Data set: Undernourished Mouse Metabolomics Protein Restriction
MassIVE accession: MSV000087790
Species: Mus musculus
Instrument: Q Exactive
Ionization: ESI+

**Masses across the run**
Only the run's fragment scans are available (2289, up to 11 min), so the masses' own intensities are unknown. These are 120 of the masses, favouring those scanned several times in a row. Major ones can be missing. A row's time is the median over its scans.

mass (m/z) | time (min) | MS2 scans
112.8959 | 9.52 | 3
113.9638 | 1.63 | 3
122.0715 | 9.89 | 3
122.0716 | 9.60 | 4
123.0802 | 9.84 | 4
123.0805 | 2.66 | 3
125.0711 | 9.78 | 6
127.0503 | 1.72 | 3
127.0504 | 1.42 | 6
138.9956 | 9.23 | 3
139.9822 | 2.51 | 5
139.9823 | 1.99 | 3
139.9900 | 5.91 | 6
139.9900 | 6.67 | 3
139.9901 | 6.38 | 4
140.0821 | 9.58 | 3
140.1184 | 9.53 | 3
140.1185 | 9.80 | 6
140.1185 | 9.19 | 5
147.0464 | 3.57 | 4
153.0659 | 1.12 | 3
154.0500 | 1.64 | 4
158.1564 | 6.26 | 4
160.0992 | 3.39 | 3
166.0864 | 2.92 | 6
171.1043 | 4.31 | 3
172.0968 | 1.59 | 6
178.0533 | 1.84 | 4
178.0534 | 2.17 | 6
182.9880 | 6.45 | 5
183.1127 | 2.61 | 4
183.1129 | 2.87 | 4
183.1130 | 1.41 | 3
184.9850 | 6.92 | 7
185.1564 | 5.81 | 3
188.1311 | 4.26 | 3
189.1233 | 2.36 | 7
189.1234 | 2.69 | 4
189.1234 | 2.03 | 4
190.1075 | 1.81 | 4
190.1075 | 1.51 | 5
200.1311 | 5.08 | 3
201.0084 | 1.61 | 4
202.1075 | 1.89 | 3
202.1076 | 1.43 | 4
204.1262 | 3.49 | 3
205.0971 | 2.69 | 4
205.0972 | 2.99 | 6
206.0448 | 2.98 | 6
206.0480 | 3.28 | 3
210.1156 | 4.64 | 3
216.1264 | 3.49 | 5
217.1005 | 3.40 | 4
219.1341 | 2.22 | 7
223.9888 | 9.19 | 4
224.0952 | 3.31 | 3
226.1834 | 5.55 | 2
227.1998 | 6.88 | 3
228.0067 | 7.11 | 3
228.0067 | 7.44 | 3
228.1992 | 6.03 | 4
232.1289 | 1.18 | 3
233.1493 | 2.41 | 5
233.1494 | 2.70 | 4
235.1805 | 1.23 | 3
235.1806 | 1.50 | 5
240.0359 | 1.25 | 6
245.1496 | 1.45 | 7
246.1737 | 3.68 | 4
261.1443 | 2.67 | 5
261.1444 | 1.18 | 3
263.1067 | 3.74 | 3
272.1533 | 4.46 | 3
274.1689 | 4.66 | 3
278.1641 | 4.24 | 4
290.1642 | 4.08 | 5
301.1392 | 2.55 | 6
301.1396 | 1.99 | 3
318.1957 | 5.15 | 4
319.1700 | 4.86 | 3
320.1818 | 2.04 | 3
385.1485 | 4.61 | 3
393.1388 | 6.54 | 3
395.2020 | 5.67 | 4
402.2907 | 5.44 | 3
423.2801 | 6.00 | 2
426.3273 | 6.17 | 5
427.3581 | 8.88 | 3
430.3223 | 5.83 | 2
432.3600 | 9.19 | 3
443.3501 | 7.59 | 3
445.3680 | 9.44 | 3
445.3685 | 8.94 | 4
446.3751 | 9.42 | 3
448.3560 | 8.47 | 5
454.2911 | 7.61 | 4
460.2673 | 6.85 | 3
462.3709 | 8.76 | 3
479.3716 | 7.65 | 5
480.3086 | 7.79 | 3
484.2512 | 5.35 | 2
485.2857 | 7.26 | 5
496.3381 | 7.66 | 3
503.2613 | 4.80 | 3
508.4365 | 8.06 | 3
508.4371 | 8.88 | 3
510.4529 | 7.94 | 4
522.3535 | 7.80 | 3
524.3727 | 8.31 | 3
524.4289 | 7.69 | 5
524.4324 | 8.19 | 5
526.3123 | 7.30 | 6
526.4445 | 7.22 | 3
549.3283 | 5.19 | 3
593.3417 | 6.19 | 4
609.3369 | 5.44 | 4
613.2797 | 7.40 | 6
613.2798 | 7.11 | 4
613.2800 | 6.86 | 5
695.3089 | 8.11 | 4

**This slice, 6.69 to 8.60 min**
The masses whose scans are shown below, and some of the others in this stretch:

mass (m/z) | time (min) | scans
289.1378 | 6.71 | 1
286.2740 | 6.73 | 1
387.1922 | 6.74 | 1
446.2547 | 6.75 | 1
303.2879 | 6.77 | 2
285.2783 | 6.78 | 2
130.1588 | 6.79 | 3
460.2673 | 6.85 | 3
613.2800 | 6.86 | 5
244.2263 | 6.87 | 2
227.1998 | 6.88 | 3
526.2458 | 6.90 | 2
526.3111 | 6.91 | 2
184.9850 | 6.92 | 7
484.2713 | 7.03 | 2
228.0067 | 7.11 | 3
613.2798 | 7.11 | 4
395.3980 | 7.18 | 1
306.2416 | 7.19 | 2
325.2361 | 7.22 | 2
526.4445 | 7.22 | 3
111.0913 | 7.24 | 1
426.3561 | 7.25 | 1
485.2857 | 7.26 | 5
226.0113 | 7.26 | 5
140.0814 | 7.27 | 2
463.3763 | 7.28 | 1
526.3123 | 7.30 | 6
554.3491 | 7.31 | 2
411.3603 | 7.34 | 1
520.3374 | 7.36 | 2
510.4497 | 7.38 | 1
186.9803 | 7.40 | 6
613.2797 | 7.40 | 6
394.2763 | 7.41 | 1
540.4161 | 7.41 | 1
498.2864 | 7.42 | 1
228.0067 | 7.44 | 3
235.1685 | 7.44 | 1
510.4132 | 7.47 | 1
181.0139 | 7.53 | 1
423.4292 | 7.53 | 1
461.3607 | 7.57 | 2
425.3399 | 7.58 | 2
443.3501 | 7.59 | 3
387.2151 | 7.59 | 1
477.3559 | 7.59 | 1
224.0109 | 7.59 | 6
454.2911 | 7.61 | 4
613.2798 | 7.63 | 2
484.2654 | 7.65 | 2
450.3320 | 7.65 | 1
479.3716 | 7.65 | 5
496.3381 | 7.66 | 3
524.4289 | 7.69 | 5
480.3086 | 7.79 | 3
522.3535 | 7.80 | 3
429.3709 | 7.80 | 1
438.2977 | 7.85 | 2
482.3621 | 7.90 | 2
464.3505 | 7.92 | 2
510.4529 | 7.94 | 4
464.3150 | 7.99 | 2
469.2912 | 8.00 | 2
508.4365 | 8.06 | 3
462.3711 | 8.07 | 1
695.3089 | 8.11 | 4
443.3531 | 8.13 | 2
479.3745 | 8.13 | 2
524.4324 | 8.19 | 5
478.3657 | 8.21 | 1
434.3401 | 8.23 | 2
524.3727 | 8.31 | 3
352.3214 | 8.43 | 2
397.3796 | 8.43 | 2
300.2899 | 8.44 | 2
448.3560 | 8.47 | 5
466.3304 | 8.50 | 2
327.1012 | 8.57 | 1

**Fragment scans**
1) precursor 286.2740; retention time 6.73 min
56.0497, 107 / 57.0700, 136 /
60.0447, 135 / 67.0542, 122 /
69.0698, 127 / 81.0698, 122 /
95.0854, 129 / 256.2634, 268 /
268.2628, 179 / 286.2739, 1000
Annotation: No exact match. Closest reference: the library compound, CCCCCCCCCCCCCC(=O)CN ([M+H]+ 242.2478), shifted by +44.0262 (+C2H4O). So [M+H]+ of C17H35NO2. The scaffold is a hypothesis.
Peaks:
- 286.2739 C17H36NO2+ (precursor)
- 268.2628 C17H34NO+ loss of H2O
- 256.2634 C16H34NO+ loss of CH2O
- 95.0854 C7H11+
- 81.0698 C6H9+
- 69.0698 C5H9+
- 67.0542 C5H7+
- 60.0447 C2H6NO+
- 57.0700 C4H9+
- 56.0497 C3H6N+

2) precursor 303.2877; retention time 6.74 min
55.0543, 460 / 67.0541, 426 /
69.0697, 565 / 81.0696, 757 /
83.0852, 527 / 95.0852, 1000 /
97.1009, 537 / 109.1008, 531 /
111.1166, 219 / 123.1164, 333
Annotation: Level 3: related to the [M+H-H2O]+ ion of 9,10-Dihydroxystearic acid, CCCCCCCCC(O)C(O)CCCCCCCC(=O)O, with +H4 (+4.0313 Da). That gives C18H39O3+. Probably four more hydrogens; the site is not known. The formula is firmer than the structure.
Peaks:
- 123.1164 C9H15+
- 111.1166 C8H15+
- 109.1008 C8H13+
- 97.1009 C7H13+
- 95.0852 C7H11+
- 83.0852 C6H11+
- 81.0696 C6H9+
- 69.0697 C5H9+
- 67.0541 C5H7+
- 55.0543 C4H7+

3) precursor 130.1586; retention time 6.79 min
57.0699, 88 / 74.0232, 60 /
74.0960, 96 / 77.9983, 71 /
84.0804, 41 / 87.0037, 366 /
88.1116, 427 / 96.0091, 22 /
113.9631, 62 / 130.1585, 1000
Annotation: Ion formula C8H20N+; adduct and structure open. Class: Organonitrogen compounds.
Peaks:
- 130.1585 C8H20N+ (precursor)
- 88.1116 C5H14N+ loss of C3H6
- 74.0960 C4H12N+ loss of C4H8
- 57.0699 C4H9+ loss of C4H11N

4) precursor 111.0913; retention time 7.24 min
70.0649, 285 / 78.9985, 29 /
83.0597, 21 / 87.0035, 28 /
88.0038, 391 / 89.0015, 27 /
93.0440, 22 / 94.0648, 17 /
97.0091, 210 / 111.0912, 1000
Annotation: Ion formula C6H11N2+; adduct and structure open.

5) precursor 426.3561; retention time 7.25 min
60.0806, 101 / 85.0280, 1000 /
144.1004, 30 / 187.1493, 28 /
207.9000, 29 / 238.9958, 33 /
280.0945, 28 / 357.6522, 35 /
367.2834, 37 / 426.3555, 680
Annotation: [M+H]+ of CAR 18:1, C25H47NO4 (rule-based lipid annotation). The chain is known only by its carbons and double bonds.
Peaks:
- 426.3555 C25H48NO4+ (precursor)
- 85.0280 C4H5O2+
- 60.0806 C3H10N+

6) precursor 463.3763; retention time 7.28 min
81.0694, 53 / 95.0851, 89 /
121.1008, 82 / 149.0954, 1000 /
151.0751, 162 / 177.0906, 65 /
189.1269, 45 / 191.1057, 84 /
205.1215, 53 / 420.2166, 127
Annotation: Ion C29H51O4+, likely [M+H]+ of C29H50O4; structure open. Class: Prenol lipids.
Peaks:
- 205.1215 C13H17O2+
- 191.1057 C12H15O2+
- 189.1269 C13H17O+
- 177.0906 C11H13O2+
- 151.0751 C9H11O2+
- 149.0954 C10H13O+
- 121.1008 C9H13+
- 95.0851 C7H11+
- 81.0694 C6H9+
Ranked candidates for C29H50O4 [M+H]+:
- Cc1c(C)c2c(c(C)c1O)CCC(C)(CCCC(C)CCCC(C)(O)CCCC(C)(C)O)O2, p=0.23
- CC(=O)C12OC(C)(CCCC(C)CCCC(C)CCCC(C)C)CCC1(O)C(=O)C(C)=C2C, p=0.17
- Alpha-Tocospiro A, CC(=O)C1(O)C(C)=C(C)C(=O)C12CCC(C)(CCCC(C)CCCC(C)CCCC(C)C)O2, p=0.07
- Cc1c(C)c2c(c(C)c1O)CCC(C)(CCCC(C)CC(O)CC(C)CCCC(C)(C)O)O2, p=0.04
- other, p=0.49

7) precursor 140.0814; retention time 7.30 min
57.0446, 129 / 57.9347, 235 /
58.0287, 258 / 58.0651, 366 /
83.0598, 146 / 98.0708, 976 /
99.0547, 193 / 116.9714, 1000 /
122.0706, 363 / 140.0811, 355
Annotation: Ion C6H10N3O+, likely [M+H]+ of C6H9N3O; structure open.
Peaks:
- 140.0811 C6H10N3O+ (precursor)
- 122.0706 C6H8N3+ loss of H2O
- 99.0547 C4H7N2O+ loss of C2H3N
- 98.0708 C4H8N3+ loss of C2H2O
- 83.0598 C4H7N2+ loss of C2H3NO
- 58.0651 C3H8N+ loss of C3H2N2O
- 58.0287 C2H4NO+ loss of C4H6N2
- 57.0446 C2H5N2+ loss of C4H5NO

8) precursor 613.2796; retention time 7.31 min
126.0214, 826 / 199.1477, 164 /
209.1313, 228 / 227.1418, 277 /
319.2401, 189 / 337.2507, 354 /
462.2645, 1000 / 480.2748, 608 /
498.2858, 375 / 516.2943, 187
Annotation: Tentatively 3-Sulfocholyltaurine, CC(CCC(=O)NCCS(=O)(=O)O)C1CCC2C3C(O)CC4CC(OS(=O)(=O)O)CCC4(C)C3CC(O)C12C or a related isomer (C26H45NO10S2, [M+NH4]+). Class: Steroids and steroid derivatives.
Peaks:
- 227.1418 C16H19O+
- 199.1477 C15H19+
- 126.0214 C2H8NO3S+
Ranked candidates for C26H45NO10S2 [M+NH4]+:
- 3-Sulfocholyltaurine, CC(CCC(=O)NCCS(=O)(=O)O)C1CCC2C3C(O)CC4CC(OS(=O)(=O)O)CCC4(C)C3CC(O)C12C, p=0.26
- CC(CCC(=O)NCCS(=O)(=O)O)C1CCC2C3C(OS(=O)(=O)O)CC4CC(O)CCC4(C)C3CC(O)C12C, p=0.16
- other, p=0.58

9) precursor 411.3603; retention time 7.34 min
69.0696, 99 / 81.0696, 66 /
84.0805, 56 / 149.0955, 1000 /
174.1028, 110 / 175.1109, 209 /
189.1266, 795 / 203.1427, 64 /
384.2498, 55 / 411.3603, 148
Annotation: Ion formula C29H47O+; adduct and structure open. Class: Prenol lipids.
Peaks:
- 411.3603 C29H47O+ (precursor)
- 203.1427 C14H19O+
- 189.1266 C13H17O+
- 175.1109 C12H15O+
- 149.0955 C10H13O+
- 81.0696 C6H9+
- 69.0696 C5H9+

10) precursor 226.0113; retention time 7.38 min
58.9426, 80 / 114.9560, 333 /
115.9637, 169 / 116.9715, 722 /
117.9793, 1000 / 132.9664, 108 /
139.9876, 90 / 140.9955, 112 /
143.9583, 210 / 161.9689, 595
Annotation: Reads as inorganic or metal-containing ion.

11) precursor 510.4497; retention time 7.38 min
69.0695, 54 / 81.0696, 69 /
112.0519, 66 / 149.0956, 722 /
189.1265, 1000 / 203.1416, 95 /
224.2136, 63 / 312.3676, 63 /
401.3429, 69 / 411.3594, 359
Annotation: Small ions: 81.0696 C6H9+, 69.0695 C5H9+.

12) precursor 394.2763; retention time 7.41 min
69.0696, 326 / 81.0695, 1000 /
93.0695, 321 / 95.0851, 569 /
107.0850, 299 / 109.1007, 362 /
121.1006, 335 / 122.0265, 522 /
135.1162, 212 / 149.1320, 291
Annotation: Tentatively S-geranylgeranyl-cysteine, CC(C)=CCCC(C)=CCCC(C)=CCCC(C)=CCSCC(N)C(=O)O (C23H39NO2S, [M+H]+). Class: Prenol lipids.
Peaks:
- 149.1320 C11H17+
- 135.1162 C10H15+
- 122.0265 C3H8NO2S+
- 121.1006 C9H13+
- 109.1007 C8H13+
- 107.0850 C8H11+
- 95.0851 C7H11+
- 93.0695 C7H9+
- 81.0695 C6H9+
- 69.0696 C5H9+
Ranked candidates for C23H39NO2S [M+H]+:
- S-geranylgeranyl-cysteine, CC(C)=CCCC(C)=CCCC(C)=CCCC(C)=CCSCC(N)C(=O)O, p=0.59
- CC(C)=CCCC(C)=CCC(C=C(C)CCC=C(C)C)SCC(N)C(=O)O, p=0.06
- CC(C)=CCCC(C)=CCCC(C)=CCCC(C)=CCNC(CS)C(=O)O, p=0.05
- CC(C)=CCCC(C)=CCCC(C)=CCCC(C)=CCOC(=O)C(N)CS, p=0.03
- other, p=0.27

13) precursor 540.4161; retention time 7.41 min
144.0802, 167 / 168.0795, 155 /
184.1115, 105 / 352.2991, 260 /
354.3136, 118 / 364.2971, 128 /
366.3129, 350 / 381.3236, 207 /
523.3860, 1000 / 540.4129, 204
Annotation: Formula candidates: C33H54N3O3+, score 0.82. If C33H54N3O3+: fragment formulas: 523.3860 C33H51N2O3+, 354.3136 C25H40N+, 352.2991 C25H38N+, 184.1115 C13H14N+, 144.0802 C10H10N+.

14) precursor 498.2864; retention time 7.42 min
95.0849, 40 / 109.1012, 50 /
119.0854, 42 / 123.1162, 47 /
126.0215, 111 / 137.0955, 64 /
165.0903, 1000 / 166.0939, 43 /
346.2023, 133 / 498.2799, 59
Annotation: Ion C26H44NO6S+, likely [M+H]+ of C26H43NO6S; structure open. Class: Prenol lipids.
Peaks:
- 346.2023 C20H28NO4+
- 165.0903 C10H13O2+
- 137.0955 C9H13O+
- 126.0215 C2H8NO3S+
- 123.1162 C9H15+
- 119.0854 C9H11+
- 109.1012 C8H13+
Ranked candidates for C26H43NO6S [M+H]+:
- Cc1c(C)c2c(c(C)c1O)CCC(C)(CCCC(C)CCCC(C)C(=O)NCCS(=O)(=O)O)O2 (in silico), p=0.16
- other, p=0.84

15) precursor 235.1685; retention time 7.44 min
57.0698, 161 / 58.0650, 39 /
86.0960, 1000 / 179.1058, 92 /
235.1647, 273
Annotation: Small ions: 86.0960 C5H12N+, 57.0698 C4H9+. Commonly read as 86.0960 (leucine or isoleucine immonium), though other structures fit.

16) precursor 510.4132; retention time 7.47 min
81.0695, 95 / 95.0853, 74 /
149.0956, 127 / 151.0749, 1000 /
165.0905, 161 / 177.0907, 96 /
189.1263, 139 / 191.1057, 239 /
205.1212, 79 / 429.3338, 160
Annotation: Tentative composition C30H56NO5+. A better scan would help confirm this.
Peaks:
- 429.3338 C28H45O3+
- 205.1212 C13H17O2+
- 191.1057 C12H15O2+
- 189.1263 C13H17O+
- 177.0907 C11H13O2+
- 165.0905 C10H13O2+
- 151.0749 C9H11O2+
- 149.0956 C10H13O+
- 95.0853 C7H11+
- 81.0695 C6H9+

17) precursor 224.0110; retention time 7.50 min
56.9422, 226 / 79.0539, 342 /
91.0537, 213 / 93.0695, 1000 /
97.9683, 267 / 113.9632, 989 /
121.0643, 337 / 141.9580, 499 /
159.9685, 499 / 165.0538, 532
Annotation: Reads as inorganic or metal-containing ion.

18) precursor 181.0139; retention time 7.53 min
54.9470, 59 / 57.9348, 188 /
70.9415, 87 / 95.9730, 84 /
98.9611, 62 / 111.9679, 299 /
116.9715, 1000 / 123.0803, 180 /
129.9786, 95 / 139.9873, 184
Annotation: Reads as inorganic or metal-containing ion.

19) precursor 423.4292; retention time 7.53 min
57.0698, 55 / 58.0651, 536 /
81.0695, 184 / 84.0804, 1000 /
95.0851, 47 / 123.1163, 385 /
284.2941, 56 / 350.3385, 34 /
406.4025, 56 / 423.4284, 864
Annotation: [M+H]+ of C27H54N2O; probably N-(2,2,6,6-tetramethylpiperidin-4-yl)octadecanamide, CCCCCCCCCCCCCCCCCC(=O)NC1CC(C)(C)NC(C)(C)C1 or a near isomer. Class: Fatty Acyls.
Peaks:
- 423.4284 C27H55N2O+ (precursor)
- 406.4025 C27H52NO+ loss of NH3
- 284.2941 C18H38NO+ loss of C9H17N
- 123.1163 C9H15+
- 95.0851 C7H11+
- 84.0804 C5H10N+
- 81.0695 C6H9+
- 58.0651 C3H8N+
- 57.0698 C4H9+

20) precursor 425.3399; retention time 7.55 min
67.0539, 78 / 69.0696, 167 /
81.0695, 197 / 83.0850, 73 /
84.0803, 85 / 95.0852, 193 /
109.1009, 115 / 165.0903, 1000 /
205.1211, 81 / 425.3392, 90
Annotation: Tentative composition C29H45O2+. Possibly formed in the source.
Peaks:
- 425.3392 C29H45O2+ (precursor)
- 205.1211 C13H17O2+
- 165.0903 C10H13O2+
- 109.1009 C8H13+
- 95.0852 C7H11+
- 83.0850 C6H11+
- 81.0695 C6H9+
- 69.0696 C5H9+
- 67.0539 C5H7+

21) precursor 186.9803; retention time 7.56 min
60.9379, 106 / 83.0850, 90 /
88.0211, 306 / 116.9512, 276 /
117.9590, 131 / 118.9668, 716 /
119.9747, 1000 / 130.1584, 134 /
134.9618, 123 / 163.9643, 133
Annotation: Reads as inorganic or metal-containing ion.

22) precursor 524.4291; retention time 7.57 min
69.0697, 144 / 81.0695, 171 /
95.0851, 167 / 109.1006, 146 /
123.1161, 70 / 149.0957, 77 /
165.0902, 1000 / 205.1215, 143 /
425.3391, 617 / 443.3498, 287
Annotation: Ion C31H58NO5+, likely [M+NH4]+ of C31H54O5; structure open.
Peaks:
- 443.3498 C29H47O3+
- 425.3391 C29H45O2+
- 205.1215 C13H17O2+
- 165.0902 C10H13O2+
- 149.0957 C10H13O+
- 123.1161 C9H15+
- 109.1006 C8H13+
- 95.0851 C7H11+
- 81.0695 C6H9+
- 69.0697 C5H9+

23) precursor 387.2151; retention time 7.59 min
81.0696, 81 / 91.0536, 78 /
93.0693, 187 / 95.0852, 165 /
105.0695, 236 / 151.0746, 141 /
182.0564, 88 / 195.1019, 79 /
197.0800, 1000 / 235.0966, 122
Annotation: Tentative composition C21H32NaO5+. Another ion of the same compound would help confirm this.
Peaks:
- 235.0966 C13H15O4+ loss of C8H17NaO
- 197.0800 C10H13O4+ loss of C11H19NaO
- 195.1019 C11H15O3+ loss of C10H17NaO2
- 151.0746 C9H11O2+
- 105.0695 C8H9+
- 95.0852 C7H11+
- 93.0693 C7H9+
- 91.0536 C7H7+
- 81.0696 C6H9+

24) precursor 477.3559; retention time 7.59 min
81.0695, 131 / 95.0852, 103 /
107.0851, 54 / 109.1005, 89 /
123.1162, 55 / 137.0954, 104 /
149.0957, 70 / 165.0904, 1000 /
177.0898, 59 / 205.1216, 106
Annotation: Ion C29H49O5+, likely [M+H]+ of C29H48O5; structure open. Class: Prenol lipids.
Peaks:
- 205.1216 C13H17O2+
- 165.0904 C10H13O2+
- 149.0957 C10H13O+
- 137.0954 C9H13O+
- 123.1162 C9H15+
- 109.1005 C8H13+
- 107.0851 C8H11+
- 95.0852 C7H11+
- 81.0695 C6H9+

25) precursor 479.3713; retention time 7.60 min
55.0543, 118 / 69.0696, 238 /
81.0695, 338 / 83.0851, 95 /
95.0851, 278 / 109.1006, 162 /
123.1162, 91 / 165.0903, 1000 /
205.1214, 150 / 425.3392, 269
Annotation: Tentatively Cc1c(C)c2c(c(C)c1O)CCC(C)(CCCC(C)CCCC(C)(O)CCC(O)C(C)(C)O)O2 or a related isomer (C29H50O5, [M+H]+). Class: Prenol lipids.
Peaks:
- 425.3392 C29H45O2+ loss of 3 H2O
- 205.1214 C13H17O2+
- 165.0903 C10H13O2+
- 123.1162 C9H15+
- 109.1006 C8H13+
- 95.0851 C7H11+
- 83.0851 C6H11+
- 81.0695 C6H9+
- 69.0696 C5H9+
- 55.0543 C4H7+
Ranked candidates for C29H50O5 [M+H]+:
- Cc1c(C)c2c(c(C)c1O)CCC(C)(CCCC(C)CCCC(C)(O)CCC(O)C(C)(C)O)O2, p=0.12
- CCC(O)C(O)CCC(C)(O)CCCC(C)CCCC1(C)CCc2c(C)c(O)c(C)c(C)c2O1, p=0.06
- Cc1c(C)c2c(c(C)c1O)CCC(C)(CCCC(CO)CCCC(CO)CCCC(C)CO)O2, p=0.04
- other, p=0.78

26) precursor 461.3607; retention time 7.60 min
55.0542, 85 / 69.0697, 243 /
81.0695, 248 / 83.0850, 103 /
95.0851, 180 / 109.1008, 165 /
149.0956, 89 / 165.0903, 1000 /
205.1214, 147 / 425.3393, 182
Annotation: Tentatively 13'-carboxy-alpha-tocopherol, Cc1c(C)c2c(c(C)c1O)CCC(C)(CCCC(C)CCCC(C)CCCC(C)C(=O)O)O2 or a related isomer (C29H48O4, [M+H]+). Class: Prenol lipids.
Peaks:
- 425.3393 C29H45O2+ loss of 2 H2O
- 205.1214 C13H17O2+
- 165.0903 C10H13O2+
- 149.0956 C10H13O+
- 109.1008 C8H13+
- 95.0851 C7H11+
- 83.0850 C6H11+
- 81.0695 C6H9+
- 69.0697 C5H9+
- 55.0542 C4H7+
Ranked candidates for C29H48O4 [M+H]+:
- 13'-carboxy-alpha-tocopherol, Cc1c(C)c2c(c(C)c1O)CCC(C)(CCCC(C)CCCC(C)CCCC(C)C(=O)O)O2, p=0.32
- other, p=0.68

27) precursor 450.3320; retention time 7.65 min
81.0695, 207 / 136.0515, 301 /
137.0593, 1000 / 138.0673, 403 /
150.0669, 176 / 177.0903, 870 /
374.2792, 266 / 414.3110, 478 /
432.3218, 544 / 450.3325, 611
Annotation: Formula only (level 4): C25H43N3O4, [M+H]+.
Peaks:
- 450.3325 C25H44N3O4+ (precursor)
- 432.3218 C25H42N3O3+ loss of H2O
- 414.3110 C25H40N3O2+ loss of 2 H2O
- 374.2792 C22H36N3O2+ loss of C3H8O2
- 177.0903 C11H13O2+
- 150.0669 C7H8N3O+
- 138.0673 C8H10O2+•
- 137.0593 C8H9O2+
- 136.0515 C8H8O2+•
- 81.0695 C6H9+

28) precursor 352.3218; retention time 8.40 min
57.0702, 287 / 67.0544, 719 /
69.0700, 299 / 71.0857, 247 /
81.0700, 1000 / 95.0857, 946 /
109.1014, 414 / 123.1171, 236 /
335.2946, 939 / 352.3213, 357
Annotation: Ion formula C22H42NO2+; adduct and structure open. Class: Fatty Acyls.
Peaks:
- 352.3213 C22H42NO2+ (precursor)
- 335.2946 C22H39O2+ loss of NH3
- 123.1171 C9H15+
- 109.1014 C8H13+
- 95.0857 C7H11+
- 81.0700 C6H9+
- 71.0857 C5H11+
- 69.0700 C5H9+
- 67.0544 C5H7+
- 57.0702 C4H9+

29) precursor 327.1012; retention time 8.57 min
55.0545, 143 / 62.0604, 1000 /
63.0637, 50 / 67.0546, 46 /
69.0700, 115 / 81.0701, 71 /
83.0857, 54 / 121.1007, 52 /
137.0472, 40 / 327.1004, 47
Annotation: Small ions: 121.1007 C9H13+, 83.0857 C6H11+, 81.0701 C6H9+, 69.0700 C5H9+, 62.0604 C2H8NO+, 55.0545 C4H7+. Formula candidates: C14H19N2O5S+, score 0.43; C17H16ClN4O+, score 0.13.

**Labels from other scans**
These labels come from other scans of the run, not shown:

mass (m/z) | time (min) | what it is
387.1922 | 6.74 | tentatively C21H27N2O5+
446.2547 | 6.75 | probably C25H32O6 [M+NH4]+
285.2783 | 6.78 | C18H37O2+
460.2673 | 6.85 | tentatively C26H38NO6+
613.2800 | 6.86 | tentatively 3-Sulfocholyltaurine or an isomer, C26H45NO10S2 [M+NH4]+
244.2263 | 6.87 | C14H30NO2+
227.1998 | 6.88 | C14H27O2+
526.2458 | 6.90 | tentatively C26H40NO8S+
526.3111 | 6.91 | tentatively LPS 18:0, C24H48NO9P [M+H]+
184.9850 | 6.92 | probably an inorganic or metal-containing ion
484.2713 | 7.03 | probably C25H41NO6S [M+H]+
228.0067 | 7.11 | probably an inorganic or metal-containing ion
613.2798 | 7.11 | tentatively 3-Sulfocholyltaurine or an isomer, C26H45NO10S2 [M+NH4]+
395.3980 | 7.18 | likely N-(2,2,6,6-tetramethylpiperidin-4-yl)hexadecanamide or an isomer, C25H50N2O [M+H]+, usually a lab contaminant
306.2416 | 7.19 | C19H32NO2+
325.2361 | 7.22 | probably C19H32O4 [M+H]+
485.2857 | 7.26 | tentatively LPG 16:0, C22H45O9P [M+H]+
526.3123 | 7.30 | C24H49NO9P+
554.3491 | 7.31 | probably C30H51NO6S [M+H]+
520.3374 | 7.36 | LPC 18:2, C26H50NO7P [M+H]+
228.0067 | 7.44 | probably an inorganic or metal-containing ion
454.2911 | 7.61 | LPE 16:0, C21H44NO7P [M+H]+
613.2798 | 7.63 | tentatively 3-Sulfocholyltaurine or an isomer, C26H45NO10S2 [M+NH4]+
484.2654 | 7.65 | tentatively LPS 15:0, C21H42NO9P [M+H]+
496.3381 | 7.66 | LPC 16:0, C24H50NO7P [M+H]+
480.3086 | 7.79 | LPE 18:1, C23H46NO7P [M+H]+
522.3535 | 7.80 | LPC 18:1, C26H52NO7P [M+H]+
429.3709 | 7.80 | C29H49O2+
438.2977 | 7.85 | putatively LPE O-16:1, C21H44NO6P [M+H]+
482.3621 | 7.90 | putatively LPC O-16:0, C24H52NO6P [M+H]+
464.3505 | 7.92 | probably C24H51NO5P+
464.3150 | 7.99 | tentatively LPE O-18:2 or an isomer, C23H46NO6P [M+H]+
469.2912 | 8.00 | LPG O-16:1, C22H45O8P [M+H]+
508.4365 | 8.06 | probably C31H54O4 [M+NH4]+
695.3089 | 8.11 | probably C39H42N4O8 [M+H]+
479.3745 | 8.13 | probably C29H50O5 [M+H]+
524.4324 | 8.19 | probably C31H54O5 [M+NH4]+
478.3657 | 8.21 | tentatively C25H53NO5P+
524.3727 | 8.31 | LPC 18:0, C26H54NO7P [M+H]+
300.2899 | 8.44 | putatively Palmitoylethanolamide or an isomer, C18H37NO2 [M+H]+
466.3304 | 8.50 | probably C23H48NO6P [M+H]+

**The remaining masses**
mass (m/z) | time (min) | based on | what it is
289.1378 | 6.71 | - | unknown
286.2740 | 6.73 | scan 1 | probably C17H35NO2 [M+H]+
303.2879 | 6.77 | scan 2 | C18H39O3+
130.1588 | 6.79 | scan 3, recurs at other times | C8H20N+ (perhaps background, or a peak's tail)
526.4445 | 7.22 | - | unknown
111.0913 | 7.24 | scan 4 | probably C6H11N2+
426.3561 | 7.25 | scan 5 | CAR 18:1, C25H47NO4 [M+H]+
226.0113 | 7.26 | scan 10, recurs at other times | probably an inorganic or metal-containing ion (perhaps background, or a peak's tail)
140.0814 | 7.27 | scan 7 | probably C6H9N3O [M+H]+
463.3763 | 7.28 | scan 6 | probably C29H50O4 [M+H]+
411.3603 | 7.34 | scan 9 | C29H47O+
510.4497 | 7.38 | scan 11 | unknown
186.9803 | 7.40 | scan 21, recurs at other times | probably an inorganic or metal-containing ion (perhaps background, or a peak's tail)
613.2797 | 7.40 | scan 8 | tentatively 3-Sulfocholyltaurine or an isomer, C26H45NO10S2 [M+NH4]+
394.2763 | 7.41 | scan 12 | tentatively S-geranylgeranyl-cysteine, C23H39NO2S [M+H]+
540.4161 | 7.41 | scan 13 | unknown
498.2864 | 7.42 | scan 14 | probably C26H43NO6S [M+H]+
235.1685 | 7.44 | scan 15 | unknown
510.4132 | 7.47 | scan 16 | tentatively C30H56NO5+
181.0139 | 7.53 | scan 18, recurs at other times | probably an inorganic or metal-containing ion (perhaps background, or a peak's tail)
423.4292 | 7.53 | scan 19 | likely N-(2,2,6,6-tetramethylpiperidin-4-yl)octadecanamide or an isomer, C27H54N2O [M+H]+, usually a lab contaminant
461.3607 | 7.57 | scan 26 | tentatively 13'-carboxy-alpha-tocopherol or an isomer, C29H48O4 [M+H]+
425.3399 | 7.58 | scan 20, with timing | probably [M+H-2H2O]+ of the molecule that gives 461.3607 (tentatively 13'-carboxy-alpha-tocopherol or an isomer)
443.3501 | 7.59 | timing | probably [M+H-H2O]+ of the molecule that gives 461.3607 (tentatively 13'-carboxy-alpha-tocopherol or an isomer)
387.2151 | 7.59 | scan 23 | tentatively C21H32NaO5+
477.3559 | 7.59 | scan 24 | probably C29H48O5 [M+H]+
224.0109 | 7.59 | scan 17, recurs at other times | probably an inorganic or metal-containing ion (perhaps background, or a peak's tail)
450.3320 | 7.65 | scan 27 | probably C25H43N3O4 [M+H]+
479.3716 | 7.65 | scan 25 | tentatively Cc1c(C)c2c(c(C)c1O)CCC(C)(CCCC(C)CCCC(C)(O)CCC(O)C(C)(C)O)O2 or an isomer, C29H50O5 [M+H]+
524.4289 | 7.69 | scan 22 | probably C31H54O5 [M+NH4]+
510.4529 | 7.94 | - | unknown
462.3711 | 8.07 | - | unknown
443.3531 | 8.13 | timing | probably [M+H-2H2O]+ of the molecule that gives 479.3745 (C29H50O5)
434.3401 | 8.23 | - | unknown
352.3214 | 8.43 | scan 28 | C22H42NO2+
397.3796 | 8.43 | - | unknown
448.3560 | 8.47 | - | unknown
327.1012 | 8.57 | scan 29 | unknown

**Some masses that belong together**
- At 7.57 min, 3 masses probably come from one molecule, tentatively 13'-carboxy-alpha-tocopherol or an isomer (C29H48O4): 461.3607 [M+H]+, 443.3501 [M+H-H2O]+ and 425.3399 [M+H-2H2O]+.
- At 8.13 min, 2 masses probably come from one molecule, C29H50O5: 479.3745 [M+H]+ and 443.3531 [M+H-2H2O]+.